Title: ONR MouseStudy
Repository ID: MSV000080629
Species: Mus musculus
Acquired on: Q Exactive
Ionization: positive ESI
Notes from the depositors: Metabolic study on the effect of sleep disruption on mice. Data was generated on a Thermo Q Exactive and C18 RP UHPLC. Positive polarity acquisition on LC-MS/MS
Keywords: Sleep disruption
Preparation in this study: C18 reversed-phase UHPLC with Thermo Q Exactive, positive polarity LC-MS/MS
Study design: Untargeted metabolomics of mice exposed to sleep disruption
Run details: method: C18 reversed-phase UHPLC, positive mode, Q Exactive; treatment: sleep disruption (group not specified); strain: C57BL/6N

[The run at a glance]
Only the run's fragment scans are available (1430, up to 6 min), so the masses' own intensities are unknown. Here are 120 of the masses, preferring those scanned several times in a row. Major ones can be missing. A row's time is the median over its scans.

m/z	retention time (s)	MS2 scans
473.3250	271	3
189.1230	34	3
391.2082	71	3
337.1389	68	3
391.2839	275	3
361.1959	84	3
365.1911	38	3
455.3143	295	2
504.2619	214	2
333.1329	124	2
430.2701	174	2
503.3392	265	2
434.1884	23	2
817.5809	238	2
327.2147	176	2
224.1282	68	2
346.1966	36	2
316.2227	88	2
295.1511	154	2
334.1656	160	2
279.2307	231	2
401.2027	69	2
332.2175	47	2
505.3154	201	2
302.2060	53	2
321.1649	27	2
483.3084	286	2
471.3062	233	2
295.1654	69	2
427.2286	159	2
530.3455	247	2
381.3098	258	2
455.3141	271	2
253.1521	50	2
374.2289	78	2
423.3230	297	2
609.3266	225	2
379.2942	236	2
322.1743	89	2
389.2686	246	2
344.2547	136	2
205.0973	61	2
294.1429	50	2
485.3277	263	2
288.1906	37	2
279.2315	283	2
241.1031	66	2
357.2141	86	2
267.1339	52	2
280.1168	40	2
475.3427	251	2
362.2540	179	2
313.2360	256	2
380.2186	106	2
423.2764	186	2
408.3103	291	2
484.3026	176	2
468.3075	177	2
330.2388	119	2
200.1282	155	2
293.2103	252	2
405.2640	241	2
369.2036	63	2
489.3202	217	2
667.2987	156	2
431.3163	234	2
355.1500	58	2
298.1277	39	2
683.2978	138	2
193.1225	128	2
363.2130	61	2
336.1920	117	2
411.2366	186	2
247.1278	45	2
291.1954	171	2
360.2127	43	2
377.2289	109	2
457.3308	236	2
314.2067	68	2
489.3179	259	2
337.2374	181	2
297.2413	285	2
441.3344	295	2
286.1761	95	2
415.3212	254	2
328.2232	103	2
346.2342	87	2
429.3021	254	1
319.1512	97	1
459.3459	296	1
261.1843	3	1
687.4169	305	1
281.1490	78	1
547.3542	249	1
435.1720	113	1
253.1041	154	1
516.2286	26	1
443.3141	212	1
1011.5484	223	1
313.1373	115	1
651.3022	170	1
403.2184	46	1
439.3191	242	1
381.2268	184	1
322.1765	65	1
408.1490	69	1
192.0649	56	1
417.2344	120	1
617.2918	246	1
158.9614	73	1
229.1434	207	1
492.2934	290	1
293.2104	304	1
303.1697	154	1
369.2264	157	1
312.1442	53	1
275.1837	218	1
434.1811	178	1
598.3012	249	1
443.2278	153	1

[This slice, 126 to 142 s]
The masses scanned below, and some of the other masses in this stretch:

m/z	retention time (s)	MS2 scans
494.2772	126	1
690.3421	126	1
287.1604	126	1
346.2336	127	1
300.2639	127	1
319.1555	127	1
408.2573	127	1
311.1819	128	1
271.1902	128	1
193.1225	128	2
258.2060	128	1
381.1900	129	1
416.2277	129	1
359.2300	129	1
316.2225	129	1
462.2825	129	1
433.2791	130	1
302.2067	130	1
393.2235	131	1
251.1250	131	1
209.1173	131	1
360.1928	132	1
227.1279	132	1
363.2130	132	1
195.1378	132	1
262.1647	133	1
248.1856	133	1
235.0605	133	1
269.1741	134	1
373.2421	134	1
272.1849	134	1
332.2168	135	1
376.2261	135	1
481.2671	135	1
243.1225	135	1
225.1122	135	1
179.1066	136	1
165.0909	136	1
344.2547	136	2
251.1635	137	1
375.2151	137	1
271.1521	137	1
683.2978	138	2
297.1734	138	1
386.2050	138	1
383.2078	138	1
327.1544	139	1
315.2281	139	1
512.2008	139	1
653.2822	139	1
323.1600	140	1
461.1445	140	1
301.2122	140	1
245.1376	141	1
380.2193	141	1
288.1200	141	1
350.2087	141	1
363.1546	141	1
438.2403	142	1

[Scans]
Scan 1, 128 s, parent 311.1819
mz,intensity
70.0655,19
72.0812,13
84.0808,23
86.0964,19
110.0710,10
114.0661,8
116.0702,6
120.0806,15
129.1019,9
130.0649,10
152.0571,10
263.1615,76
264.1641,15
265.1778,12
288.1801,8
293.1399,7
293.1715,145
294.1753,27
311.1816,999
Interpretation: Precursor loses H2O to 293.1715. By mass alone: 86.0964 C5H12N+, 84.0808 C5H10N+, 72.0812 C4H10N+, 70.0655 C4H8N+. Tentative formulas, best first: C12H27N2O7+ 0.17.

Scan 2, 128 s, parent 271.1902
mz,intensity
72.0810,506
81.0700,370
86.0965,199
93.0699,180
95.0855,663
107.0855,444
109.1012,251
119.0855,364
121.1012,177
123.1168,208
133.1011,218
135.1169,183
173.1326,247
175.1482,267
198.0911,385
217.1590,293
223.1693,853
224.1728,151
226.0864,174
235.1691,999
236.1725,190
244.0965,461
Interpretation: Precursor loses 2 H2O to 235.1691, 3 H2O to 217.1590. By mass alone: 135.1169 C10H15+, 123.1168 C9H15+, 109.1012 C8H13+, 107.0855 C8H11+, 95.0855 C7H11+, 93.0699 C7H9+, 86.0965 C5H12N+, 81.0700 C6H9+, 72.0810 C4H10N+.

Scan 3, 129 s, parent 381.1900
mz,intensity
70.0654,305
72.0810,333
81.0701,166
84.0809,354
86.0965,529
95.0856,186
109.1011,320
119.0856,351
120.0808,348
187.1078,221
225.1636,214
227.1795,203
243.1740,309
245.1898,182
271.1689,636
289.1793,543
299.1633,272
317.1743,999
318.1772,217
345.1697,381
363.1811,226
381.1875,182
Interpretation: Precursor loses H2O to 363.1811, 2 H2O to 345.1697, CH2O2 + H2O to 317.1743. By mass alone: 120.0808 C8H10N+, 119.0856 C9H11+, 109.1011 C8H13+, 95.0856 C7H11+, 86.0965 C5H12N+, 84.0809 C5H10N+, 81.0701 C6H9+, 72.0810 C4H10N+, 70.0654 C4H8N+.

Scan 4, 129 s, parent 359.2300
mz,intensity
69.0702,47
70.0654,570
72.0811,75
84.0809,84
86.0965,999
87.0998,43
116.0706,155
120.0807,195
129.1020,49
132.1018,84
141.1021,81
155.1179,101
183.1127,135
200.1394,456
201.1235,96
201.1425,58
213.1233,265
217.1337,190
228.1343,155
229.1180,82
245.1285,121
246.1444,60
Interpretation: Tentatively Asn-Leu-Ile, CCC(C)C(NC(=O)C(CC(C)C)NC(=O)C(N)CC(N)=O)C(=O)O or a related isomer (C16H30N4O5, [M+H]+). Likely class: Polypeptides.
Peaks: 69.0702 = C5H9+; 70.0654 = C4H8N+; 72.0811 = C4H10N+; 84.0809 = C5H10N+; 86.0965 = C5H12N+; 116.0706 = C5H10NO2+; 120.0807 = C8H10N+; 129.1020 = C6H13N2O+; 132.1018 = C6H14NO2+; 141.1021 = C7H13N2O+; 155.1179 = C8H15N2O+; 183.1127 = C9H15N2O2+; 200.1394 = C9H18N3O2+; 201.1235 = C9H17N2O3+; 213.1233 = C10H17N2O3+; 217.1337 = C13H17N2O+; 228.1343 = C10H18N3O3+; 229.1180 = C10H17N2O4+; 245.1285 = C14H17N2O2+; 246.1444 = C10H20N3O4+

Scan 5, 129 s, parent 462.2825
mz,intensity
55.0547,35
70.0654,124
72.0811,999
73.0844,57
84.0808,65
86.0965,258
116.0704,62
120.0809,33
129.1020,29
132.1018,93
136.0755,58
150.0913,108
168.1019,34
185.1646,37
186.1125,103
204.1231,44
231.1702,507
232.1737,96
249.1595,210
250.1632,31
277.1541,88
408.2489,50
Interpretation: By mass alone: 116.0704 C5H10NO2+, 86.0965 C5H12N+, 84.0808 C5H10N+, 72.0811 C4H10N+, 70.0654 C4H8N+.

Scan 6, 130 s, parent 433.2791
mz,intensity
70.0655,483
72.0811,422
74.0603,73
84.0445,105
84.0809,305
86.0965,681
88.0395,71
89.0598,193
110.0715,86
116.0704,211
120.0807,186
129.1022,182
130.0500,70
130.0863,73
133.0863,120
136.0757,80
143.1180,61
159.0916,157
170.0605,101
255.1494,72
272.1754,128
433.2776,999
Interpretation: By mass alone: 159.0916 C10H11N2+, 133.0863 C6H13O3+, 130.0500 C5H8NO3+, 120.0807 C8H10N+, 116.0704 C5H10NO2+, 89.0598 C4H9O2+, 88.0395 C3H6NO2+, 86.0965 C5H12N+, 84.0809 C5H10N+, 84.0445 C4H6NO+, 74.0603 C3H8NO+, 72.0811 C4H10N+, 70.0655 C4H8N+.

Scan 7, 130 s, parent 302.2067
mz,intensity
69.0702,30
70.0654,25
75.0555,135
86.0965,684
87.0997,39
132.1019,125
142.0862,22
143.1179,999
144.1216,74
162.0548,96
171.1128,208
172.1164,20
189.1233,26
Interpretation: Likely formula C14H27N3O4 ([M+H]+, ion C14H28N3O4+).
Candidates for C14H27N3O4 [M+H]+, with the chance of each: Gly-Ile-Ile, CCC(C)C(NC(=O)C(NC(=O)CN)C(C)CC)C(=O)O, p=17%; Gly-Leu-Ile, CCC(C)C(NC(=O)C(CC(C)C)NC(=O)CN)C(=O)O, p=5%; Gly-Ile-Leu, CCC(C)C(NC(=O)CN)C(=O)NC(CC(C)C)C(=O)O, p=4%; not listed, p=74%
Peaks: 75.0555 = C2H7N2O+; 86.0965 = C5H12N+; 132.1019 = C6H14NO2+; 143.1179 = C7H15N2O+; 162.0548 = C9H8NO2+; 171.1128 = C8H15N2O2+

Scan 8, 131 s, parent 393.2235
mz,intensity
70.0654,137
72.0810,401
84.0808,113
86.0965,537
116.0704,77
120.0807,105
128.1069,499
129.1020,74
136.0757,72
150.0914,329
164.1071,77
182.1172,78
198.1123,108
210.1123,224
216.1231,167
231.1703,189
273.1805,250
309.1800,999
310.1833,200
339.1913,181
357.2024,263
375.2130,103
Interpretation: Likely formula C17H32N2O8 ([M+H]+, ion C17H33N2O8+). Likely class: Carboxylic acids and derivatives.
Peaks: 70.0654 = C4H8N+; 72.0810 = C4H10N+; 84.0808 = C5H10N+; 86.0965 = C5H12N+; 116.0704 = C5H10NO2+; 120.0807 = C8H10N+; 128.1069 = C7H14NO+; 129.1020 = C6H13N2O+; 136.0757 = C8H10NO+; 150.0914 = C9H12NO+; 164.1071 = C10H14NO+; 182.1172 = C10H16NO2+; 198.1123 = C10H16NO3+; 210.1123 = C11H16NO3+; 216.1231 = C10H18NO4+; 231.1703 = C11H23N2O3+; 273.1805 = C13H25N2O4+; 309.1800 = C16H25N2O4+; 339.1913 = C17H27N2O5+ (loss of 3 H2O); 357.2024 = C17H29N2O6+ (loss of 2 H2O); 375.2130 = C17H31N2O7+ (loss of H2O)

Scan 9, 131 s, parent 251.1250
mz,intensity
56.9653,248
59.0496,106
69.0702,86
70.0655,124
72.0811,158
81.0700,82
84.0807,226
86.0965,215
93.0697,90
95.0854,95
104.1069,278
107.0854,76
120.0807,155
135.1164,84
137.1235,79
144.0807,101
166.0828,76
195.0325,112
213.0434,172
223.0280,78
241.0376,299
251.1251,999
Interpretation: By mass alone: 144.0807 C10H10N+, 135.1164 C10H15+, 120.0807 C8H10N+, 107.0854 C8H11+, 104.1069 C5H14NO+, 95.0854 C7H11+, 93.0697 C7H9+, 86.0965 C5H12N+, 84.0807 C5H10N+, 81.0700 C6H9+, 72.0811 C4H10N+, 70.0655 C4H8N+, 69.0702 C5H9+, 59.0496 C3H7O+.

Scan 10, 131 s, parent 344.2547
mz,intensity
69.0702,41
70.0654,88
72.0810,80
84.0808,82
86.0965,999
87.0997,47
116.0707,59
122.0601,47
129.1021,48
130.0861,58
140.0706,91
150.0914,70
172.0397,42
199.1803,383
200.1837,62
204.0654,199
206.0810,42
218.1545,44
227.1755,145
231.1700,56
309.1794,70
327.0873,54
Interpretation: Likely formula C17H33N3O4 ([M+H]+, ion C17H34N3O4+).
Peaks: 69.0702 = C5H9+; 70.0654 = C4H8N+; 72.0810 = C4H10N+; 84.0808 = C5H10N+; 86.0965 = C5H12N+; 116.0707 = C5H10NO2+; 122.0601 = C7H8NO+; 129.1021 = C6H13N2O+; 130.0861 = C6H12NO2+; 140.0706 = C7H10NO2+; 150.0914 = C9H12NO+; 199.1803 = C11H23N2O+; 218.1545 = C14H20NO+; 227.1755 = C12H23N2O2+; 231.1700 = C11H23N2O3+

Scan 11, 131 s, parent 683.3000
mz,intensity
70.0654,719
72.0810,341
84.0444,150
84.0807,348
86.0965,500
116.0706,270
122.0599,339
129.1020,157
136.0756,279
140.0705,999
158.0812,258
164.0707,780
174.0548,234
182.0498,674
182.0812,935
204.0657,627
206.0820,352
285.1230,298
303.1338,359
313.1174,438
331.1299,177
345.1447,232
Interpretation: By mass alone: 116.0706 C5H10NO2+, 86.0965 C5H12N+, 84.0807 C5H10N+, 84.0444 C4H6NO+, 72.0810 C4H10N+, 70.0654 C4H8N+.

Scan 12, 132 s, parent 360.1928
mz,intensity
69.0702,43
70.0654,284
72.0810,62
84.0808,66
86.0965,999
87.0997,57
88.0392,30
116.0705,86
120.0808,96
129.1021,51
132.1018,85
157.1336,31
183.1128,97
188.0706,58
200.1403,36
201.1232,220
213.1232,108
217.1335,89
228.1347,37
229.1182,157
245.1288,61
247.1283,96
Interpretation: Tentatively Phe-Pro-Pro, NC(Cc1ccccc1)C(=O)N1CCCC1C(=O)N1CCCC1C(=O)O or a related isomer (C19H25N3O4, [M+H]+). Likely class: Polypeptides.
Peaks: 69.0702 = C5H9+; 70.0654 = C4H8N+; 72.0810 = C4H10N+; 84.0808 = C5H10N+; 86.0965 = C5H12N+; 116.0705 = C5H10NO2+; 120.0808 = C8H10N+; 129.1021 = C6H13N2O+; 132.1018 = C6H14NO2+; 183.1128 = C9H15N2O2+; 188.0706 = C11H10NO2+; 201.1232 = C9H17N2O3+; 213.1232 = C10H17N2O3+; 217.1335 = C13H17N2O+; 229.1182 = C10H17N2O4+; 245.1288 = C14H17N2O2+

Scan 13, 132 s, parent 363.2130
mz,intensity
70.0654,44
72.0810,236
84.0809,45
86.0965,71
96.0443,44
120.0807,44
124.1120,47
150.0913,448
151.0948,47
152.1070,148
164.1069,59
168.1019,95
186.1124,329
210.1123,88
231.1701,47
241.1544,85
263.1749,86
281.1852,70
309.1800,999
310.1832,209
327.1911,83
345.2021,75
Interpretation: Likely formula C16H30N2O7 ([M+H]+, ion C16H31N2O7+).
Peaks: 70.0654 = C4H8N+; 72.0810 = C4H10N+; 84.0809 = C5H10N+; 86.0965 = C5H12N+; 96.0443 = C5H6NO+; 120.0807 = C8H10N+; 124.1120 = C8H14N+; 150.0913 = C9H12NO+; 152.1070 = C9H14NO+; 164.1069 = C10H14NO+; 168.1019 = C9H14NO2+; 186.1124 = C9H16NO3+; 231.1701 = C11H23N2O3+; 241.1544 = C12H21N2O3+; 263.1749 = C15H23N2O2+; 281.1852 = C15H25N2O3+; 309.1800 = C16H25N2O4+ (loss of 3 H2O); 327.1911 = C16H27N2O5+ (loss of 2 H2O); 345.2021 = C16H29N2O6+ (loss of H2O)

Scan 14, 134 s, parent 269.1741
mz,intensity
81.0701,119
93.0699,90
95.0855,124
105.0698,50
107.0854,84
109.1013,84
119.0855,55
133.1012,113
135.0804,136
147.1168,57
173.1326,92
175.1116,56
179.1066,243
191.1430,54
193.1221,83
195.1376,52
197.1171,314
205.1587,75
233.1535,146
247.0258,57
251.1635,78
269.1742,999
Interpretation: Precursor loses H2O to 251.1635, 2 H2O to 233.1535, CH2O2 + H2O to 205.1587. By mass alone: 147.1168 C11H15+, 133.1012 C10H13+, 119.0855 C9H11+, 109.1013 C8H13+, 107.0854 C8H11+, 105.0698 C8H9+, 95.0855 C7H11+, 93.0699 C7H9+, 81.0701 C6H9+.

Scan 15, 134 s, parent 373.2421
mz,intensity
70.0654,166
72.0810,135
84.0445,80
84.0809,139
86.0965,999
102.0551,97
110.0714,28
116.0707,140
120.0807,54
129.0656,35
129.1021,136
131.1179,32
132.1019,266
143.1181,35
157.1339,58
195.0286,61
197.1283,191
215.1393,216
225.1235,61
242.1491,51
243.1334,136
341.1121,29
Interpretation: Best ion formula, uncertain: C17H33N4O5+. Another ion of the same compound would help confirm this.
Peaks: 70.0654 = C4H8N+; 72.0810 = C4H10N+; 84.0445 = C4H6NO+; 84.0809 = C5H10N+; 86.0965 = C5H12N+; 102.0551 = C4H8NO2+; 116.0707 = C5H10NO2+; 120.0807 = C8H10N+; 129.1021 = C6H13N2O+; 132.1019 = C6H14NO2+; 157.1339 = C8H17N2O+; 195.0286 = C9H7O5+; 197.1283 = C10H17N2O2+; 215.1393 = C10H19N2O3+; 225.1235 = C11H17N2O3+; 242.1491 = C11H20N3O3+; 243.1334 = C11H19N2O4+

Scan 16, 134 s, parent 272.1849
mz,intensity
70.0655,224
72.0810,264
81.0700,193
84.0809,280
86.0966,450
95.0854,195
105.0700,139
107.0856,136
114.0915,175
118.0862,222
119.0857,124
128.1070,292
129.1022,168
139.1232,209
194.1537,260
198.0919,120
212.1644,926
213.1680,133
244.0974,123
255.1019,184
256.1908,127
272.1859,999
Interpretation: Best ion formula, uncertain: C14H26NO4+.
Peaks: 70.0655 = C4H8N+; 72.0810 = C4H10N+; 81.0700 = C6H9+; 84.0809 = C5H10N+; 86.0966 = C5H12N+; 95.0854 = C7H11+; 105.0700 = C8H9+; 107.0856 = C8H11+; 114.0915 = C6H12NO+; 118.0862 = C5H12NO2+; 119.0857 = C9H11+; 128.1070 = C7H14NO+; 194.1537 = C12H20NO+ (loss of C2H6O3); 212.1644 = C12H22NO2+ (loss of C2H4O2); 272.1859 = C14H26NO4+ precursor

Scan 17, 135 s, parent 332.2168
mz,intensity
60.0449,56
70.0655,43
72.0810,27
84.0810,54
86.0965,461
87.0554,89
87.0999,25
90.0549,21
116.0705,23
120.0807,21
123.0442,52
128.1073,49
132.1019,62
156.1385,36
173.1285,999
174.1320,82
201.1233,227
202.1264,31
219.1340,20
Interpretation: Likely formula C15H29N3O5 ([M+H]+, ion C15H30N3O5+). Likely class: Carboxylic acids and derivatives.
Candidates for C15H29N3O5 [M+H]+, with the chance of each: Ser-Ile-Ile, CCC(C)C(NC(=O)C(NC(=O)C(N)CO)C(C)CC)C(=O)O, p=16%; Ser-Ile-Leu, CCC(C)C(NC(=O)C(N)CO)C(=O)NC(CC(C)C)C(=O)O, p=10%; Ser-Leu-Leu, CC(C)CC(NC(=O)C(CC(C)C)NC(=O)C(N)CO)C(=O)O, p=4%; Ser-Leu-Ile, CCC(C)C(NC(=O)C(CC(C)C)NC(=O)C(N)CO)C(=O)O, p=4%; not listed, p=66%
Peaks: 60.0449 = C2H6NO+; 70.0655 = C4H8N+; 84.0810 = C5H10N+; 86.0965 = C5H12N+; 87.0554 = C3H7N2O+; 123.0442 = C7H7O2+; 128.1073 = C7H14NO+; 132.1019 = C6H14NO2+; 173.1285 = C8H17N2O2+; 201.1233 = C9H17N2O3+

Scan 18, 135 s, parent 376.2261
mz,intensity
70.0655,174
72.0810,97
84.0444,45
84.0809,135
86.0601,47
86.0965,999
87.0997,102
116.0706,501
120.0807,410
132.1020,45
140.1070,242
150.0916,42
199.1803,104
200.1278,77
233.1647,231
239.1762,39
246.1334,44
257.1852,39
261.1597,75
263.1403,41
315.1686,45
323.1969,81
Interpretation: Tentatively Leu-Ile-Met, CCC(C)C(NC(=O)C(N)CC(C)C)C(=O)NC(CCSC)C(=O)O or a related isomer (C17H33N3O4S, [M+H]+).
Peaks: 70.0655 = C4H8N+; 72.0810 = C4H10N+; 84.0444 = C4H6NO+; 84.0809 = C5H10N+; 86.0601 = C4H8NO+; 86.0965 = C5H12N+; 116.0706 = C5H10NO2+; 120.0807 = C8H10N+; 132.1020 = C6H14NO2+; 140.1070 = C8H14NO+; 150.0916 = C9H12NO+; 199.1803 = C11H23N2O+; 200.1278 = C10H18NO3+; 233.1647 = C14H21N2O+; 261.1597 = C15H21N2O2+

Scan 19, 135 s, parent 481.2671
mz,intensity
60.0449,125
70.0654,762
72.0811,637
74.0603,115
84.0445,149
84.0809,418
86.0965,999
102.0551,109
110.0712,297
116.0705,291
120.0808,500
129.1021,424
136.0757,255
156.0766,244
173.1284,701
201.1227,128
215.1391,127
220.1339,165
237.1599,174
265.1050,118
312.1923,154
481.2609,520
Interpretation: By mass alone: 120.0808 C8H10N+, 116.0705 C5H10NO2+, 102.0551 C4H8NO2+, 86.0965 C5H12N+, 84.0809 C5H10N+, 84.0445 C4H6NO+, 74.0603 C3H8NO+, 72.0811 C4H10N+, 70.0654 C4H8N+, 60.0449 C2H6NO+.

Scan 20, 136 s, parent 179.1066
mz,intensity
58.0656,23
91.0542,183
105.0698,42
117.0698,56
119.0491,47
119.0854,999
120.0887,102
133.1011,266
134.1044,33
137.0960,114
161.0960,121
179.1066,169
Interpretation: Likely formula C11H14O2 ([M+H]+, ion C11H15O2+).
Peaks: 91.0542 = C7H7+ (loss of C4H8O2); 105.0698 = C8H9+ (loss of C3H6O2); 117.0698 = C9H9+ (loss of C2H6O2); 119.0491 = C8H7O+ (loss of C3H8O); 119.0854 = C9H11+ (loss of C2H4O2); 133.1011 = C10H13+ (loss of CH2O2); 137.0960 = C9H13O+ (loss of C2H2O); 161.0960 = C11H13O+ (loss of H2O); 179.1066 = C11H15O2+ precursor

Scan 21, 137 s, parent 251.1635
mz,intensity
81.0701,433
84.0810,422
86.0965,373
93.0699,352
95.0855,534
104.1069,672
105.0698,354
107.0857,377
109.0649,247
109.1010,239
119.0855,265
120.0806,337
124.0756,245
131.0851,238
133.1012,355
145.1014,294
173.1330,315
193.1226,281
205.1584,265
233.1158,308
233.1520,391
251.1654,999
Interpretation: Precursor loses H2O to 233.1520, CH2O2 to 205.1584. By mass alone: 173.1330 C13H17+, 145.1014 C11H13+, 133.1012 C10H13+, 131.0851 C10H11+, 119.0855 C9H11+, 109.1010 C8H13+, 107.0857 C8H11+, 105.0698 C8H9+, 104.1069 C5H14NO+, 95.0855 C7H11+, 93.0699 C7H9+, 86.0965 C5H12N+, 84.0810 C5H10N+, 81.0701 C6H9+.

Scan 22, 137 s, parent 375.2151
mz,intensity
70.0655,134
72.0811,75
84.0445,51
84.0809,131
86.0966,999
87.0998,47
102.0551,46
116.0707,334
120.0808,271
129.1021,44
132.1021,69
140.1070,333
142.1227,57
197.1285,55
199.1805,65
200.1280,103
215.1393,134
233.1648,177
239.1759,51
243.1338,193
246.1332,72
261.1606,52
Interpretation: By mass alone: 120.0808 C8H10N+, 116.0707 C5H10NO2+, 86.0966 C5H12N+, 84.0809 C5H10N+, 84.0445 C4H6NO+, 72.0811 C4H10N+, 70.0655 C4H8N+.

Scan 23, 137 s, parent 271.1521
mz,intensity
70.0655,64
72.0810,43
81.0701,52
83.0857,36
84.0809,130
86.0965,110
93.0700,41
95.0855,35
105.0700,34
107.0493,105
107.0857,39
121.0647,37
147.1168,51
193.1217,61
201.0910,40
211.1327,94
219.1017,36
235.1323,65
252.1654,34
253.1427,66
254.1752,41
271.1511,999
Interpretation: Precursor loses H2O to 253.1427, 2 H2O to 235.1323. By mass alone: 147.1168 C11H15+, 107.0857 C8H11+, 105.0700 C8H9+, 95.0855 C7H11+, 93.0700 C7H9+, 86.0965 C5H12N+, 84.0809 C5H10N+, 83.0857 C6H11+, 81.0701 C6H9+, 72.0810 C4H10N+, 70.0655 C4H8N+. Tentative formulas, best first: C8H24N4O4P+ 0.44.

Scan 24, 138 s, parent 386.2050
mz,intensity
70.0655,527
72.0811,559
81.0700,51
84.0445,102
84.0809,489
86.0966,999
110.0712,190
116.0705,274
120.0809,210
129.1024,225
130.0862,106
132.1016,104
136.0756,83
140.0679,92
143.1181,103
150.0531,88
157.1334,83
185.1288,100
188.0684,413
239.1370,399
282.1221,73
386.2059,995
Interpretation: Likely formula C19H29N3O4 ([M+Na]+, ion C19H29N3NaO4+).
Candidates for C19H29N3O4 [M+Na]+, with the chance of each: Val-Val-Phe, CC(C)C(N)C(=O)NC(C(=O)NC(Cc1ccccc1)C(=O)O)C(C)C, p=48%; not listed, p=52%
Peaks: 70.0655 = C4H8N+; 72.0811 = C4H10N+; 81.0700 = C6H9+; 84.0445 = C4H6NO+; 84.0809 = C5H10N+; 86.0966 = C5H12N+; 110.0712 = C5H8N3+; 116.0705 = C5H10NO2+; 120.0809 = C8H10N+; 129.1024 = C6H13N2O+; 130.0862 = C6H12NO2+; 132.1016 = C6H14NO2+; 136.0756 = C8H10NO+; 140.0679 = C5H11NNaO2+; 143.1181 = C7H15N2O+; 150.0531 = C6H9NNaO2+; 157.1334 = C8H17N2O+; 188.0684 = C9H11NNaO2+; 239.1370 = C10H20N2NaO3+; 386.2059 = C19H29N3NaO4+ precursor

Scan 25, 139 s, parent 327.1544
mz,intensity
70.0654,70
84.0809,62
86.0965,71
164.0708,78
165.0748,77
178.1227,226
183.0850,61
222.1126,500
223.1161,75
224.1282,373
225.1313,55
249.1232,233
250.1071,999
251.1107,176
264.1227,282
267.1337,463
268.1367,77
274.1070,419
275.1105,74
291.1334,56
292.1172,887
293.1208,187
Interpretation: Best ion formula, uncertain: C15H23N2O6+.
Peaks: 70.0654 = C4H8N+; 84.0809 = C5H10N+; 86.0965 = C5H12N+; 164.0708 = C9H10NO2+; 165.0748 = C6H13O5+; 178.1227 = C11H16NO+; 222.1126 = C12H16NO3+; 224.1282 = C12H18NO3+; 249.1232 = C13H17N2O3+ (loss of C2H6O3); 250.1071 = C13H16NO4+ (loss of C2H7NO2); 264.1227 = C14H18NO4+ (loss of CH5NO2); 267.1337 = C13H19N2O4+ (loss of C2H4O2); 274.1070 = C15H16NO4+ (loss of 2 H2O + NH3); 291.1334 = C15H19N2O4+ (loss of 2 H2O); 292.1172 = C15H18NO5+ (loss of H2O + NH3)

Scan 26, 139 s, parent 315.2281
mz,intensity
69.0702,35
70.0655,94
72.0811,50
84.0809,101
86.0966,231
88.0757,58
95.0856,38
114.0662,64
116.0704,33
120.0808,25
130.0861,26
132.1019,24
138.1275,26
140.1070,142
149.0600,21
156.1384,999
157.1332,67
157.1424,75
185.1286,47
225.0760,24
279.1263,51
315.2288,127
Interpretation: Likely formula C16H30N2O4 ([M+H]+, ion C16H31N2O4+). Likely class: Carboxylic acids and derivatives.
Peaks: 70.0655 = C4H8N+; 72.0811 = C4H10N+; 84.0809 = C5H10N+; 86.0966 = C5H12N+; 88.0757 = C4H10NO+; 140.1070 = C8H14NO+; 156.1384 = C9H18NO+; 157.1332 = C8H17N2O+; 185.1286 = C9H17N2O2+; 315.2288 = C16H31N2O4+ precursor

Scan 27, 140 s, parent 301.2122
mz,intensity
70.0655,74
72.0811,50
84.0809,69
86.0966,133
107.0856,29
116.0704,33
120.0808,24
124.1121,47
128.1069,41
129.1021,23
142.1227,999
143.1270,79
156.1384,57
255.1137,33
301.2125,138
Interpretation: Likely formula C15H28N2O4 ([M+H]+, ion C15H29N2O4+). Likely class: Carboxylic acids and derivatives.
Peaks: 70.0655 = C4H8N+; 72.0811 = C4H10N+; 84.0809 = C5H10N+; 86.0966 = C5H12N+; 124.1121 = C8H14N+; 128.1069 = C7H14NO+; 142.1227 = C8H16NO+; 156.1384 = C9H18NO+; 301.2125 = C15H29N2O4+ precursor

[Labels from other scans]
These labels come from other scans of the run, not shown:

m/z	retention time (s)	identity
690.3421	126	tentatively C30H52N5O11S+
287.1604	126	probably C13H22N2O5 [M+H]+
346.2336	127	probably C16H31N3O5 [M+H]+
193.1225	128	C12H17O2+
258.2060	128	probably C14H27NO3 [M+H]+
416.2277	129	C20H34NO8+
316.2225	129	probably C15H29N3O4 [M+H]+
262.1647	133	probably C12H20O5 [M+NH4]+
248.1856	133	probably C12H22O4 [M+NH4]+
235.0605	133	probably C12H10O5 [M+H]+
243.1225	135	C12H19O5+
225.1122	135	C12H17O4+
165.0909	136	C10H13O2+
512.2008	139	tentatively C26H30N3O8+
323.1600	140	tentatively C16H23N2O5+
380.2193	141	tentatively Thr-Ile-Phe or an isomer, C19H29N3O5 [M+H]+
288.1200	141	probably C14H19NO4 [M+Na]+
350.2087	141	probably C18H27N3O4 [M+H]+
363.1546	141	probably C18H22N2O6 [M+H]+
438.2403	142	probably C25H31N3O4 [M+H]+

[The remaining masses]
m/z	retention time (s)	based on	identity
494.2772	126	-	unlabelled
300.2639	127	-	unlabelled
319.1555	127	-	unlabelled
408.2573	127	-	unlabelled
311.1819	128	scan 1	unlabelled
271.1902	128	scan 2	unlabelled
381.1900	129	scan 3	unlabelled
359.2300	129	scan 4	tentatively Asn-Leu-Ile or an isomer, C16H30N4O5 [M+H]+
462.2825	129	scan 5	unlabelled
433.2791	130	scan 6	unlabelled
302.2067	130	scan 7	probably C14H27N3O4 [M+H]+
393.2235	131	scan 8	probably C17H32N2O8 [M+H]+
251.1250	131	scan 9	unlabelled
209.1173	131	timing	probably [M+H-2H2O]+ of the molecule that gives 262.1647 (C12H20O5)
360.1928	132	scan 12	tentatively Phe-Pro-Pro or an isomer, C19H25N3O4 [M+H]+
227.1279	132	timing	probably [M+H-H2O]+ of the molecule that gives 262.1647 (C12H20O5)
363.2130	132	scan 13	probably C16H30N2O7 [M+H]+
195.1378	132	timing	probably [M+H-2H2O]+ of the molecule that gives 248.1856 (C12H22O4)
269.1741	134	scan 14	unlabelled
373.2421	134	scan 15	tentatively C17H33N4O5+
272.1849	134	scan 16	tentatively C14H26NO4+
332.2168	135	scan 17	probably C15H29N3O5 [M+H]+
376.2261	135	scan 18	tentatively Leu-Ile-Met or an isomer, C17H33N3O4S [M+H]+
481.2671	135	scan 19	unlabelled
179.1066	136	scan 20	probably C11H14O2 [M+H]+
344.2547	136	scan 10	probably C17H33N3O4 [M+H]+
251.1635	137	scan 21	unlabelled
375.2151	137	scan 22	unlabelled
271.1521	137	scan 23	unlabelled
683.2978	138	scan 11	unlabelled
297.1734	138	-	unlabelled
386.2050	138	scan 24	probably C19H29N3O4 [M+Na]+
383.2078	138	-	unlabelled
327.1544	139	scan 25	tentatively C15H23N2O6+
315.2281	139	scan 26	probably C16H30N2O4 [M+H]+
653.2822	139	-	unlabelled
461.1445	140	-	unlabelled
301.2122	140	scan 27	probably C15H28N2O4 [M+H]+
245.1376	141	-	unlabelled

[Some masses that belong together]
- At 133 s, 3 masses probably come from one molecule, C12H20O5: 262.1647 [M+NH4]+, 227.1279 [M+H-H2O]+ and 209.1173 [M+H-2H2O]+.
- At 133 s, 2 masses probably come from one molecule, C12H22O4: 248.1856 [M+NH4]+ and 195.1378 [M+H-2H2O]+.